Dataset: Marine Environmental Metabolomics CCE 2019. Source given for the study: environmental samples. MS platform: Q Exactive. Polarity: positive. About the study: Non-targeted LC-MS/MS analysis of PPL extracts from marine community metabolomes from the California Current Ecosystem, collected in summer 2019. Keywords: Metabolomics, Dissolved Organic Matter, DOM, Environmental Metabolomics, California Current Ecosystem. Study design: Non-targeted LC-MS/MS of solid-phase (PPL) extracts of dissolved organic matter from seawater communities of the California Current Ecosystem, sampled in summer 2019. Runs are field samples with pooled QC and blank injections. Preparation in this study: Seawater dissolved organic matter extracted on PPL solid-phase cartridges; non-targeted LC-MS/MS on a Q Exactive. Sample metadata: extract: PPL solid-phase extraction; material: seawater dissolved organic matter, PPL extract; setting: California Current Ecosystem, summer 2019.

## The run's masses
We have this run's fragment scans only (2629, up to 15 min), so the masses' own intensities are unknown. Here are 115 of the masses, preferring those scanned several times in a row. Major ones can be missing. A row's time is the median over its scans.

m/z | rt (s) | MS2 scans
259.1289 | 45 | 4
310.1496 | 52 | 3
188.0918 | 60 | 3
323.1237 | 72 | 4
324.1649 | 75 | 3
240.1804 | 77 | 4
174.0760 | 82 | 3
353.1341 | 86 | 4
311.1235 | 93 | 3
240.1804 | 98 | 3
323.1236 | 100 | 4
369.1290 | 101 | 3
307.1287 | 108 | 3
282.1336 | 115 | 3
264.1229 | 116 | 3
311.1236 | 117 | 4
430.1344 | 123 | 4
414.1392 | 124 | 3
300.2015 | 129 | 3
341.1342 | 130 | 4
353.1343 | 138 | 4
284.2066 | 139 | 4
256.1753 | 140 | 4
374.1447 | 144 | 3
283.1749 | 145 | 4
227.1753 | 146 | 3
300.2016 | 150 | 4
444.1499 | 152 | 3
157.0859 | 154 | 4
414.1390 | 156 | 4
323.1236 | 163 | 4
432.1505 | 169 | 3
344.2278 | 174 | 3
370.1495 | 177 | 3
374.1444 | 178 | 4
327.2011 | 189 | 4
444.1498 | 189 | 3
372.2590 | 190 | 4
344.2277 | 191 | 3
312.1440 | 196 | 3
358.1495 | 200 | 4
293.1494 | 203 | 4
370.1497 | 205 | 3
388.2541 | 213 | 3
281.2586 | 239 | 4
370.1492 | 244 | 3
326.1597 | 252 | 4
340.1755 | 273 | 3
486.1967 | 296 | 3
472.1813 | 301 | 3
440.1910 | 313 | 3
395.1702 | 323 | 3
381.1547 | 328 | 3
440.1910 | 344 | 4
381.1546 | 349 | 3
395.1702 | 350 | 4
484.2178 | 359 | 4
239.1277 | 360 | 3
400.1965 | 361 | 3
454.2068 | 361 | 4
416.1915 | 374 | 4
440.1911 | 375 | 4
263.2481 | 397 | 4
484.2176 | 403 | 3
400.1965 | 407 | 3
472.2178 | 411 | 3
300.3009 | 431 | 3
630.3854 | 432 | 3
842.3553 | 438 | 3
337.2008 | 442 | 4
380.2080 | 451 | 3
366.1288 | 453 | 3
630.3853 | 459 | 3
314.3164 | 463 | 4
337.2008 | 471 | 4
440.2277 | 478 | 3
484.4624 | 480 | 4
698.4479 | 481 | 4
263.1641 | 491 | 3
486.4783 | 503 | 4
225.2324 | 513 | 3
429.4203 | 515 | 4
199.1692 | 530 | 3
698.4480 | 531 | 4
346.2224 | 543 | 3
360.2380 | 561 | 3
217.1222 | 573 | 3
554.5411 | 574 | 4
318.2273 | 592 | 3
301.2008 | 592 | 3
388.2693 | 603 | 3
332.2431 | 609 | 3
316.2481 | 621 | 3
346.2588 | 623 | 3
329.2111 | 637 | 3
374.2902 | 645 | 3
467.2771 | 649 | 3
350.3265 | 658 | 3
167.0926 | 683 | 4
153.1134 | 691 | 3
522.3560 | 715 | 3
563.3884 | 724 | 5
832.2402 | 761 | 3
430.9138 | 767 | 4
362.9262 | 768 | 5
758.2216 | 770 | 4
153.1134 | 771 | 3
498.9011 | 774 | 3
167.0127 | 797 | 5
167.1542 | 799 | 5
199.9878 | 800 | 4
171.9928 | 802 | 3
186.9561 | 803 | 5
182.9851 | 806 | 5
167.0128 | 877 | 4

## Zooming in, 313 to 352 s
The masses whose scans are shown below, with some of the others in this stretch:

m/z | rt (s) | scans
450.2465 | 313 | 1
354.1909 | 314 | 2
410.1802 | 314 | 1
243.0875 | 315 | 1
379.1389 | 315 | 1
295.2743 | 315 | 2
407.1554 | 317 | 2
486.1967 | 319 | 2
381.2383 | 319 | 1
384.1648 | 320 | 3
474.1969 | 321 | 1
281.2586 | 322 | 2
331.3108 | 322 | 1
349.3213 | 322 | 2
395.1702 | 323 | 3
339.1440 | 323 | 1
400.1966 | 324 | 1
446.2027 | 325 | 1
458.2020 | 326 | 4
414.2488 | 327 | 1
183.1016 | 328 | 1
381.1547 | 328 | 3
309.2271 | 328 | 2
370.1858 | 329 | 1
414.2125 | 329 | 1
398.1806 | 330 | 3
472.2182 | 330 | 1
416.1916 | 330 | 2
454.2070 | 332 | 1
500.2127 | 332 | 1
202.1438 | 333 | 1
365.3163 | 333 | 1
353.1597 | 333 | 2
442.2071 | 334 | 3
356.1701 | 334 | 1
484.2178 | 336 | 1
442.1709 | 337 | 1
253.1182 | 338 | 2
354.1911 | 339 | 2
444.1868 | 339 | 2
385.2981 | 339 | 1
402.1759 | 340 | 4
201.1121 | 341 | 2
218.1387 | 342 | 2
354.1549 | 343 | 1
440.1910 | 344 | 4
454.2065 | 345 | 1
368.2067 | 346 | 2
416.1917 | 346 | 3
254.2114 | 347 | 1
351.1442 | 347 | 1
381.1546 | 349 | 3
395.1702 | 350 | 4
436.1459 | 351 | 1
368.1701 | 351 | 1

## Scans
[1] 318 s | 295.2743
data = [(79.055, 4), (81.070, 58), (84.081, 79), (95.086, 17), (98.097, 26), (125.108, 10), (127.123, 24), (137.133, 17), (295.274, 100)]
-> Best ion formula, uncertain: C18H35N2O+. Confidence 0.79.
Peak assignments: m/z 79.055 C6H7+; m/z 81.070 C6H9+; m/z 84.081 C5H10N+; m/z 95.086 C7H11+; m/z 98.097 C6H12N+; m/z 125.108 C7H13N2+; m/z 127.123 C7H15N2+; m/z 137.133 C10H17+; m/z 295.274 C18H35N2O+ (precursor)

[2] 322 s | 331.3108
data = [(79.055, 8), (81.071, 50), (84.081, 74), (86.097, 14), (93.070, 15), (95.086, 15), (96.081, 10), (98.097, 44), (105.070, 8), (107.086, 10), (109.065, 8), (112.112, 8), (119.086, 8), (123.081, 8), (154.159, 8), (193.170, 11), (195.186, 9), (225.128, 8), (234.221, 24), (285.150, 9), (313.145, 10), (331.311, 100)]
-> Best ion formula, uncertain: C22H39N2+. Confidence 0.79.
Peak assignments: m/z 79.055 C6H7+; m/z 81.071 C6H9+; m/z 84.081 C5H10N+; m/z 86.097 C5H12N+; m/z 93.070 C7H9+; m/z 95.086 C7H11+; m/z 96.081 C6H10N+; m/z 98.097 C6H12N+; m/z 105.070 C8H9+; m/z 107.086 C8H11+; m/z 112.112 C7H14N+; m/z 119.086 C9H11+; m/z 154.159 C10H20N+; m/z 193.170 C12H21N2+; m/z 195.186 C12H23N2+; m/z 234.221 C16H28N+ loss of C6H11N; m/z 331.311 C22H39N2+ (precursor)

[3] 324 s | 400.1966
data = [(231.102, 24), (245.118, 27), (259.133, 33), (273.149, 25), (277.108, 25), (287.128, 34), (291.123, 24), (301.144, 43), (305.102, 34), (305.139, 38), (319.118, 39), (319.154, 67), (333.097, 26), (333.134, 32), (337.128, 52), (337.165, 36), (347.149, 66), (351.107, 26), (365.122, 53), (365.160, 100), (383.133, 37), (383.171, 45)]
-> C19H30NO8+; most likely C19H26O8 as [M+NH4]+. No structure assigned. Confidence 0.96.
Peak assignments: m/z 259.133 C16H19O3+; m/z 273.149 C17H21O3+; m/z 287.128 C17H19O4+; m/z 291.123 C16H19O5+; m/z 301.144 C18H21O4+; m/z 305.102 C16H17O6+; m/z 305.139 C17H21O5+; m/z 319.118 C17H19O6+; m/z 319.154 C18H23O5+; m/z 333.134 C18H21O6+; m/z 337.165 C18H25O6+ loss of CH5NO2; m/z 347.149 C19H23O6+ loss of 2 H2O + NH3; m/z 365.160 C19H25O7+ loss of H2O + NH3; m/z 383.171 C19H27O8+ loss of NH3

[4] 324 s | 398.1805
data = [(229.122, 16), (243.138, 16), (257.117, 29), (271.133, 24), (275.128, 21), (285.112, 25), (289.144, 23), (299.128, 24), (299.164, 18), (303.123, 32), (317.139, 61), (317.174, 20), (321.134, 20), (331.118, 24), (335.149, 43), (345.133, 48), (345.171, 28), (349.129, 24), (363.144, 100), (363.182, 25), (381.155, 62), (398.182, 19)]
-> C19H28NO8+; most likely C19H24O8 as [M+NH4]+. No structure assigned. Confidence 0.96.
Peak assignments: m/z 243.138 C16H19O2+; m/z 257.117 C16H17O3+; m/z 271.133 C17H19O3+; m/z 275.128 C16H19O4+; m/z 285.112 C17H17O4+; m/z 289.144 C17H21O4+; m/z 299.128 C18H19O4+; m/z 303.123 C17H19O5+; m/z 317.139 C18H21O5+; m/z 321.134 C17H21O6+ loss of C2H7NO2; m/z 331.118 C18H19O6+; m/z 335.149 C18H23O6+ loss of CH5NO2; m/z 349.129 C18H21O7+; m/z 363.144 C19H23O7+ loss of H2O + NH3; m/z 381.155 C19H25O8+ loss of NH3; m/z 398.182 C19H28NO8+ (precursor)

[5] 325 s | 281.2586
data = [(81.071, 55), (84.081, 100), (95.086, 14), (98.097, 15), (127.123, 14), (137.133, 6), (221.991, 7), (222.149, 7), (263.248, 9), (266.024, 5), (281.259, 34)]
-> Ion formula C17H33N2O+; adduct and structure open. Confidence 0.98.
Peak assignments: m/z 81.071 C6H9+; m/z 84.081 C5H10N+; m/z 95.086 C7H11+; m/z 98.097 C6H12N+; m/z 127.123 C7H15N2+; m/z 137.133 C10H17+; m/z 263.248 C17H31N2+ loss of H2O; m/z 281.259 C17H33N2O+ (precursor)

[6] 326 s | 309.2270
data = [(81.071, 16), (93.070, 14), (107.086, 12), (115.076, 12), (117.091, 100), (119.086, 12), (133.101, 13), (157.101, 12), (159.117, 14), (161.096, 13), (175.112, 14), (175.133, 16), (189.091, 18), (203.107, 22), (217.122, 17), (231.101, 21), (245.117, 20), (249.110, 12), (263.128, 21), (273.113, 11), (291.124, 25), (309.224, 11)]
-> C15H33O6+; most likely C15H32O6 as [M+H]+. No structure assigned. Confidence 0.97.
Peak assignments: m/z 81.071 C6H9+; m/z 93.070 C7H9+; m/z 107.086 C8H11+; m/z 115.076 C6H11O2+; m/z 117.091 C6H13O2+; m/z 119.086 C9H11+; m/z 157.101 C12H13+; m/z 159.117 C12H15+; m/z 161.096 C11H13O+; m/z 175.133 C9H19O3+

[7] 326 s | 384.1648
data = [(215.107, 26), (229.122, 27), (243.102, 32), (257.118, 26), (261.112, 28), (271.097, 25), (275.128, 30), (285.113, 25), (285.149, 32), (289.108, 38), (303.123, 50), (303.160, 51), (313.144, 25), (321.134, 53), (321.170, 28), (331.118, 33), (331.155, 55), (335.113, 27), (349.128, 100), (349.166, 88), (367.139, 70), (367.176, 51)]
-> C18H26NO8+; most likely C18H22O8 as [M+NH4]+. No structure assigned. Confidence 0.97.
Peak assignments: m/z 215.107 C14H15O2+; m/z 229.122 C15H17O2+; m/z 243.102 C15H15O3+; m/z 257.118 C16H17O3+; m/z 271.097 C16H15O4+; m/z 275.128 C16H19O4+; m/z 285.113 C17H17O4+; m/z 289.108 C16H17O5+; m/z 303.123 C17H19O5+; m/z 321.134 C17H21O6+ loss of CH5NO2; m/z 331.118 C18H19O6+ loss of 2 H2O + NH3; m/z 335.113 C17H19O7+; m/z 367.139 C18H23O8+ loss of NH3

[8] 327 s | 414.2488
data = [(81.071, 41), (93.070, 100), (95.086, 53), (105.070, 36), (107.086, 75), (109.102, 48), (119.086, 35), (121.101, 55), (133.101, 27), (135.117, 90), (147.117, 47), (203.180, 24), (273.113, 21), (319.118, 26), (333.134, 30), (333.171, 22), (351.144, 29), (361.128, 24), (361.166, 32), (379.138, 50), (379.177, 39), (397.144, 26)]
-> C21H36NO7+; most likely C21H32O7 as [M+NH4]+. No structure assigned. Confidence 0.85.
Peak assignments: m/z 81.071 C6H9+; m/z 93.070 C7H9+; m/z 95.086 C7H11+; m/z 105.070 C8H9+; m/z 107.086 C8H11+; m/z 109.102 C8H13+; m/z 119.086 C9H11+; m/z 135.117 C10H15+; m/z 147.117 C11H15+; m/z 203.180 C15H23+; m/z 333.171 C19H25O5+

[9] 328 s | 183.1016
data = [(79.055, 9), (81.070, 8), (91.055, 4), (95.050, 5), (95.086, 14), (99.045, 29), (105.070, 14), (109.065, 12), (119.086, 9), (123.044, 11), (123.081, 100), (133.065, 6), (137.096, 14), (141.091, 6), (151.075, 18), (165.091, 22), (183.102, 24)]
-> Ion formula C10H15O3+; adduct and structure open. Confidence 1.00.
Peak assignments: m/z 79.055 C6H7+; m/z 81.070 C6H9+; m/z 91.055 C7H7+ loss of C3H8O3; m/z 95.050 C6H7O+ loss of C4H8O2; m/z 95.086 C7H11+ loss of C3H4O3; m/z 99.045 C5H7O2+ loss of C5H8O; m/z 105.070 C8H9+ loss of C2H6O3; m/z 109.065 C7H9O+ loss of C3H6O2; m/z 119.086 C9H11+ loss of CH2O2 + H2O; m/z 123.044 C7H7O2+ loss of C3H8O; m/z 123.081 C8H11O+ loss of C2H4O2; m/z 133.065 C9H9O+; m/z 137.096 C9H13O+ loss of CH2O2; m/z 141.091 C8H13O2+ loss of C2H2O; m/z 151.075 C9H11O2+ loss of CH4O; m/z 165.091 C10H13O2+ loss of H2O; m/z 183.102 C10H15O3+ (precursor)

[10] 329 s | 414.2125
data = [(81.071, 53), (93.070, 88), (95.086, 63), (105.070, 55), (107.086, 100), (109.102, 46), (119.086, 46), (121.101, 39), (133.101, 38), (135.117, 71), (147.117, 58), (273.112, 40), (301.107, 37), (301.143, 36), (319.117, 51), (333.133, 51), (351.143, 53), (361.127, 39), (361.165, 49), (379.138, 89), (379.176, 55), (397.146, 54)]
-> C20H32NO8+; most likely C20H28O8 as [M+NH4]+. No structure assigned. This scan alone may not settle the call. Confidence 0.92.
Peak assignments: m/z 81.071 C6H9+; m/z 93.070 C7H9+; m/z 95.086 C7H11+; m/z 105.070 C8H9+; m/z 107.086 C8H11+; m/z 109.102 C8H13+; m/z 119.086 C9H11+; m/z 135.117 C10H15+; m/z 147.117 C11H15+; m/z 301.143 C18H21O4+; m/z 361.165 C20H25O6+ loss of 2 H2O + NH3; m/z 379.176 C20H27O7+ loss of H2O + NH3

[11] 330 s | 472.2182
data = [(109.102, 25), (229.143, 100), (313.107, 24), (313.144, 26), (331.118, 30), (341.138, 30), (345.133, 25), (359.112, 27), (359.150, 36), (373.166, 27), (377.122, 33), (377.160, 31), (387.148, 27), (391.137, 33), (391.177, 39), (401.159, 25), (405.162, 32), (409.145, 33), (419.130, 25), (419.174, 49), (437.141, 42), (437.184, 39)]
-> C22H34NO10+; most likely C22H30O10 as [M+NH4]+. No structure assigned.

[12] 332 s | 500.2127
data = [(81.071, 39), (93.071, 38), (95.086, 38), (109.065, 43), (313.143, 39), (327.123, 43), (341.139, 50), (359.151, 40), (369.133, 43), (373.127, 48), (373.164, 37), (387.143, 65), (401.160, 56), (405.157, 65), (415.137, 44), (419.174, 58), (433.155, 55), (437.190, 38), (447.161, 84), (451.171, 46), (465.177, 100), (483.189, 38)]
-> Best ion formula, uncertain: C23H34NO11+.

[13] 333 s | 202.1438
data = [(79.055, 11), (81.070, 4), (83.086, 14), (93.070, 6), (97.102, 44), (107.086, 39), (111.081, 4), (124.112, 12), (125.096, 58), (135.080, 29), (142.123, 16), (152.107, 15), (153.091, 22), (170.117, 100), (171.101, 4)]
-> C10H20NO3+; most likely C10H19NO3 as [M+H]+. No structure assigned. Confidence 0.99. Likely class: Fatty Acyls.
Peak assignments: m/z 79.055 C6H7+; m/z 81.070 C6H9+; m/z 83.086 C6H11+; m/z 93.070 C7H9+; m/z 97.102 C7H13+; m/z 107.086 C8H11+; m/z 111.081 C7H11O+ loss of C3H9NO2; m/z 124.112 C8H14N+ loss of C2H6O3; m/z 125.096 C8H13O+ loss of C2H7NO2; m/z 135.080 C9H11O+; m/z 142.123 C8H16NO+ loss of C2H4O2; m/z 152.107 C9H14NO+; m/z 153.091 C9H13O2+; m/z 170.117 C9H16NO2+ loss of CH4O; m/z 171.101 C9H15O3+ loss of CH5N
Structure candidates for C10H19NO3 [M+H]+, most likely first: methyl 9-amino-9-oxononanoate, COC(=O)CCCCCCCC(N)=O: 42%; 10-amino-10-oxodecanoic acid, NC(=O)CCCCCCCCC(=O)O: 3%; 8-amino-3,6-dimethyl-8-oxooctanoic acid, CC(CCC(C)CC(=O)O)CC(N)=O: 3%; something else: 52%

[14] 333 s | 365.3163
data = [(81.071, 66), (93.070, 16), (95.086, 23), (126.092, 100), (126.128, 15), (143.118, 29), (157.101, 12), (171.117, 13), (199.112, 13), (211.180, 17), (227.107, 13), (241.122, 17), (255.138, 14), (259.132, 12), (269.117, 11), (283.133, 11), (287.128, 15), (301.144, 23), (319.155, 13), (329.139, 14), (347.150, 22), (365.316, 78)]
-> Fragments with one fitting formula: 157.101 C12H13+, 143.118 C7H15N2O+, 126.128 C8H16N+, 126.092 C7H12NO+, 95.086 C7H11+, 93.070 C7H9+, 81.071 C6H9+. Tentative formulas, best first: C22H41N2O2+ 0.46. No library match.

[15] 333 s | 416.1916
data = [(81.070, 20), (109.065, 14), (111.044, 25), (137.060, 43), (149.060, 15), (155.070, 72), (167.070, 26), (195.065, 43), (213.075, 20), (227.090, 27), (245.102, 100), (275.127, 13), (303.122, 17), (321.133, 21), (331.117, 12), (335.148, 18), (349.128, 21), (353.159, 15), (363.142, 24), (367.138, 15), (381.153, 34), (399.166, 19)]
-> C19H30NO9+; most likely C19H26O9 as [M+NH4]+. No structure assigned.

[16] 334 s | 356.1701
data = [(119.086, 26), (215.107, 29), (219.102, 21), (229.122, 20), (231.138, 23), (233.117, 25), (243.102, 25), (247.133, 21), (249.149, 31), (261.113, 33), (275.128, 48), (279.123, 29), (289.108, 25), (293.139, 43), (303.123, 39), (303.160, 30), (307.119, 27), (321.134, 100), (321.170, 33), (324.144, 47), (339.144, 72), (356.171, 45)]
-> C17H26NO7+; most likely C17H22O7 as [M+NH4]+. No structure assigned. Confidence 0.95.
Peak assignments: m/z 119.086 C9H11+; m/z 215.107 C14H15O2+; m/z 219.102 C13H15O3+; m/z 229.122 C15H17O2+; m/z 231.138 C15H19O2+; m/z 233.117 C14H17O3+; m/z 243.102 C15H15O3+; m/z 247.133 C15H19O3+; m/z 249.149 C15H21O3+; m/z 261.113 C15H17O4+; m/z 275.128 C16H19O4+; m/z 279.123 C15H19O5+ loss of C2H7NO2; m/z 289.108 C16H17O5+; m/z 293.139 C16H21O5+ loss of CH5NO2; m/z 303.123 C17H19O5+ loss of 2 H2O + NH3; m/z 307.119 C16H19O6+; m/z 321.134 C17H21O6+ loss of H2O + NH3; m/z 339.144 C17H23O7+ loss of NH3; m/z 356.171 C17H26NO7+ (precursor)

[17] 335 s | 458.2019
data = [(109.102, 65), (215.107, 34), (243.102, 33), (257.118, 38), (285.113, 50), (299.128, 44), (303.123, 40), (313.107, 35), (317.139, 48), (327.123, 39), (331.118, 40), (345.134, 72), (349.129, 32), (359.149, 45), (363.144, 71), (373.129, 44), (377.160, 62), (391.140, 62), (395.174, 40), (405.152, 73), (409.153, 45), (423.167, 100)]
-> C21H32NO10+; most likely C21H28O10 as [M+NH4]+. No structure assigned. Confidence 0.95.
Peak assignments: m/z 109.102 C8H13+; m/z 215.107 C14H15O2+; m/z 243.102 C15H15O3+; m/z 299.128 C18H19O4+; m/z 313.107 C18H17O5+; m/z 317.139 C18H21O5+; m/z 327.123 C19H19O5+; m/z 331.118 C18H19O6+; m/z 345.134 C19H21O6+; m/z 349.129 C18H21O7+; m/z 359.149 C20H23O6+; m/z 363.144 C19H23O7+; m/z 373.129 C20H21O7+; m/z 377.160 C20H25O7+; m/z 391.140 C20H23O8+; m/z 423.167 C21H27O9+ loss of H2O + NH3

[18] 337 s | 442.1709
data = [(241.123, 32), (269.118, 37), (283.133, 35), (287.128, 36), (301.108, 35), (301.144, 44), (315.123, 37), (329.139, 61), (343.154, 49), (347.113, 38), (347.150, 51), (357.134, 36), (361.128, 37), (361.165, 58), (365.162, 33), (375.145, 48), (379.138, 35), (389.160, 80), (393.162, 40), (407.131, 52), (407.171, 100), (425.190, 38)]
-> C20H28NO10+; most likely C20H24O10 as [M+NH4]+. No structure assigned. Confidence 0.97.
Peak assignments: m/z 241.123 C16H17O2+; m/z 269.118 C17H17O3+; m/z 283.133 C18H19O3+; m/z 287.128 C17H19O4+; m/z 301.108 C17H17O5+; m/z 301.144 C18H21O4+; m/z 315.123 C18H19O5+; m/z 329.139 C19H21O5+; m/z 347.113 C18H19O7+; m/z 347.150 C19H23O6+ loss of CH5NO4

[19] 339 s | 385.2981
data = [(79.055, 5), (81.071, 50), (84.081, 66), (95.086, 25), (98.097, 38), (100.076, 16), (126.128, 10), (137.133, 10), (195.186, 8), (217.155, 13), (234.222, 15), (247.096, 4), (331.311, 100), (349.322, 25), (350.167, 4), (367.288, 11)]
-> Mass differences fit H2O to 367.288, HCl to 349.322. Fragments with one fitting formula: 137.133 C10H17+, 126.128 C8H16N+, 100.076 C5H10NO+, 98.097 C6H12N+, 95.086 C7H11+, 84.081 C5H10N+, 81.071 C6H9+. Tentative formulas, best first: C22H42ClN2O+ 0.13. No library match.

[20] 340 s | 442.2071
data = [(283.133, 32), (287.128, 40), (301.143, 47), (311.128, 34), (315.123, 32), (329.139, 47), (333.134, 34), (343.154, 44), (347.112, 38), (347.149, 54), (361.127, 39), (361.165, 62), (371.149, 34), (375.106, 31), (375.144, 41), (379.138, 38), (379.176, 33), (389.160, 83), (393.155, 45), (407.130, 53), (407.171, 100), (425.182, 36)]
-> C21H32NO9+; most likely C21H28O9 as [M+NH4]+. No structure assigned. Confidence 0.98.
Peak assignments: m/z 283.133 C18H19O3+; m/z 301.143 C18H21O4+; m/z 311.128 C19H19O4+; m/z 315.123 C18H19O5+; m/z 329.139 C19H21O5+; m/z 333.134 C18H21O6+; m/z 343.154 C20H23O5+; m/z 347.149 C19H23O6+; m/z 361.165 C20H25O6+; m/z 371.149 C21H23O6+; m/z 375.144 C20H23O7+; m/z 379.176 C20H27O7+ loss of CH5NO2; m/z 389.160 C21H25O7+ loss of 2 H2O + NH3; m/z 393.155 C20H25O8+; m/z 407.171 C21H27O8+ loss of H2O + NH3; m/z 425.182 C21H29O9+ loss of NH3

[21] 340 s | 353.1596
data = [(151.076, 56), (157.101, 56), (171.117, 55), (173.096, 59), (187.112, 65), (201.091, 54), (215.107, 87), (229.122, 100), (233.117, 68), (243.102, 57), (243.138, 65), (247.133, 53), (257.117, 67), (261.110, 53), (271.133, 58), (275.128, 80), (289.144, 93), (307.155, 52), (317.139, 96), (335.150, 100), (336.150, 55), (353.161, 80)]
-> Ion formula C18H25O7+; adduct and structure open. Confidence 1.00.
Peak assignments: m/z 151.076 C9H11O2+; m/z 157.101 C12H13+; m/z 171.117 C13H15+; m/z 173.096 C12H13O+; m/z 187.112 C13H15O+; m/z 201.091 C13H13O2+; m/z 215.107 C14H15O2+; m/z 229.122 C15H17O2+; m/z 243.102 C15H15O3+; m/z 243.138 C16H19O2+; m/z 247.133 C15H19O3+; m/z 271.133 C17H19O3+; m/z 275.128 C16H19O4+ loss of C2H6O3; m/z 289.144 C17H21O4+ loss of CH2O2 + H2O; m/z 307.155 C17H23O5+ loss of CH2O2; m/z 317.139 C18H21O5+ loss of 2 H2O; m/z 335.150 C18H23O6+ loss of H2O; m/z 353.161 C18H25O7+ (precursor)

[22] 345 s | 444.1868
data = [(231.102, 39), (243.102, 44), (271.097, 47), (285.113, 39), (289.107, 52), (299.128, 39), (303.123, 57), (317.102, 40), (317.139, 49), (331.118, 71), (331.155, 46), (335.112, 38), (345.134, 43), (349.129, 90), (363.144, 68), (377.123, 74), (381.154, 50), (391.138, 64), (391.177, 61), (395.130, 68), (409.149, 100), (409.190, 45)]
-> C20H30NO10+; most likely C20H26O10 as [M+NH4]+. No structure assigned. Confidence 0.96.
Peak assignments: m/z 231.102 C14H15O3+; m/z 243.102 C15H15O3+; m/z 285.113 C17H17O4+; m/z 299.128 C18H19O4+; m/z 303.123 C17H19O5+; m/z 317.102 C17H17O6+; m/z 317.139 C18H21O5+; m/z 331.118 C18H19O6+; m/z 331.155 C19H23O5+; m/z 345.134 C19H21O6+; m/z 349.129 C18H21O7+; m/z 363.144 C19H23O7+

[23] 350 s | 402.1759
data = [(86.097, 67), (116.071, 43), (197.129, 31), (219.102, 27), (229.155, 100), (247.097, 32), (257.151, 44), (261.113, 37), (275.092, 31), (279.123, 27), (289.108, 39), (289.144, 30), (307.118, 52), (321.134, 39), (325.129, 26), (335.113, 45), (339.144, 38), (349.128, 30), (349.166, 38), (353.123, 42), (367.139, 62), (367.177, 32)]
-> Ion formula C18H28NO9+; adduct and structure open. Confidence 0.99.
Peak assignments: m/z 219.102 C13H15O3+; m/z 261.113 C15H17O4+; m/z 275.092 C15H15O5+; m/z 279.123 C15H19O5+; m/z 289.108 C16H17O5+; m/z 289.144 C17H21O4+; m/z 307.118 C16H19O6+; m/z 321.134 C17H21O6+; m/z 325.129 C16H21O7+ loss of C2H7NO2; m/z 335.113 C17H19O7+; m/z 339.144 C17H23O7+ loss of CH5NO2; m/z 353.123 C17H21O8+; m/z 367.139 C18H23O8+ loss of H2O + NH3

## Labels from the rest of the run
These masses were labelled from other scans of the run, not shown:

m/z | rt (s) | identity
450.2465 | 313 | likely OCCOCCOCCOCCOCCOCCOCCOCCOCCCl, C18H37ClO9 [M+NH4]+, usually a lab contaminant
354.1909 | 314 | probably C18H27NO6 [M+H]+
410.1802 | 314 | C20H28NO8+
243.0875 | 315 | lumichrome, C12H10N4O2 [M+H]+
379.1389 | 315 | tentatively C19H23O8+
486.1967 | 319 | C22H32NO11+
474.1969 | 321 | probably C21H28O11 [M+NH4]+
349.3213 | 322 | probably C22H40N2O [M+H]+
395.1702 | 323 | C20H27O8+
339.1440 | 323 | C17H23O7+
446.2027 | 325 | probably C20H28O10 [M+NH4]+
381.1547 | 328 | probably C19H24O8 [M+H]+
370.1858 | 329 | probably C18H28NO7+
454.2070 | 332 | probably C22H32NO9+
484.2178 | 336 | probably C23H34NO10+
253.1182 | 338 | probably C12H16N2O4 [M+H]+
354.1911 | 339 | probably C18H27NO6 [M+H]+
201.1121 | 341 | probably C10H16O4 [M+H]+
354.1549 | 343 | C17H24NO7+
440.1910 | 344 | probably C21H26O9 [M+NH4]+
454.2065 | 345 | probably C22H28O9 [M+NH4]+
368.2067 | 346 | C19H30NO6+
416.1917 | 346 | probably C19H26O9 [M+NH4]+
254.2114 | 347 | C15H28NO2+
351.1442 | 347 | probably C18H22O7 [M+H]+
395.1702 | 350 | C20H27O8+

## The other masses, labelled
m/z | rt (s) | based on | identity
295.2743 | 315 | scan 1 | tentatively C18H35N2O+
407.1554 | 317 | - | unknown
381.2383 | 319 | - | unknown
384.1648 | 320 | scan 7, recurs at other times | probably C18H22O8 [M+NH4]+ (perhaps background, or a peak's tail)
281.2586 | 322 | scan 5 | C17H33N2O+
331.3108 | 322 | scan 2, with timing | probably [M+H-H2O]+ of the molecule that gives 349.3213 (C22H40N2O)
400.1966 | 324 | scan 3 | probably C19H26O8 [M+NH4]+
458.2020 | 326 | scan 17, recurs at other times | probably C21H28O10 [M+NH4]+ (perhaps background, or a peak's tail)
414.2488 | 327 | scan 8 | probably C21H32O7 [M+NH4]+
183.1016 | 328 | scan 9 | C10H15O3+
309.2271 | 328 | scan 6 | probably C15H32O6 [M+H]+
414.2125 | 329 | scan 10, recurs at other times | probably C20H28O8 [M+NH4]+ (perhaps background, or a peak's tail)
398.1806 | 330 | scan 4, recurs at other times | probably C19H24O8 [M+NH4]+ (perhaps background, or a peak's tail)
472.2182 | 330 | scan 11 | probably C22H30O10 [M+NH4]+
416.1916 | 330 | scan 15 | probably C19H26O9 [M+NH4]+
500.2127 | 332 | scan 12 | tentatively C23H34NO11+
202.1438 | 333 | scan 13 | probably C10H19NO3 [M+H]+
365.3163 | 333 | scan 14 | unknown
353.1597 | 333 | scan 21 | C18H25O7+
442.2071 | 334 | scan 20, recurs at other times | probably C21H28O9 [M+NH4]+ (perhaps background, or a peak's tail)
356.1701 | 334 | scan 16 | probably C17H22O7 [M+NH4]+
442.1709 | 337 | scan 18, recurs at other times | probably C20H24O10 [M+NH4]+ (perhaps background, or a peak's tail)
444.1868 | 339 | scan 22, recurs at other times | probably C20H26O10 [M+NH4]+ (perhaps background, or a peak's tail)
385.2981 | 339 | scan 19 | unknown
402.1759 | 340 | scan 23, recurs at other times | C18H28NO9+ (perhaps background, or a peak's tail)
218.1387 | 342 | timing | probably [M+NH4]+ of the molecule that gives 201.1121 (C10H16O4)
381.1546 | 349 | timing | probably [M+H-H2O]+ of the molecule that gives 416.1917 (C19H26O9)
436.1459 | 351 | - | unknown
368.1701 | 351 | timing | probably [M+NH4]+ of the molecule that gives 351.1442 (C18H22O7)

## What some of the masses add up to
- At 322 s, 2 masses probably come from one molecule, C22H40N2O: 349.3213 [M+H]+ and 331.3108 [M+H-H2O]+.
- At 341 s, 2 masses probably come from one molecule, C10H16O4: 201.1121 [M+H]+ and 218.1387 [M+NH4]+.
- At 346 s, 2 masses probably come from one molecule, C19H26O9: 416.1917 [M+NH4]+ and 381.1546 [M+H-H2O]+.
- At 347 s, 2 masses probably come from one molecule, C18H22O7: 351.1442 [M+H]+ and 368.1701 [M+NH4]+.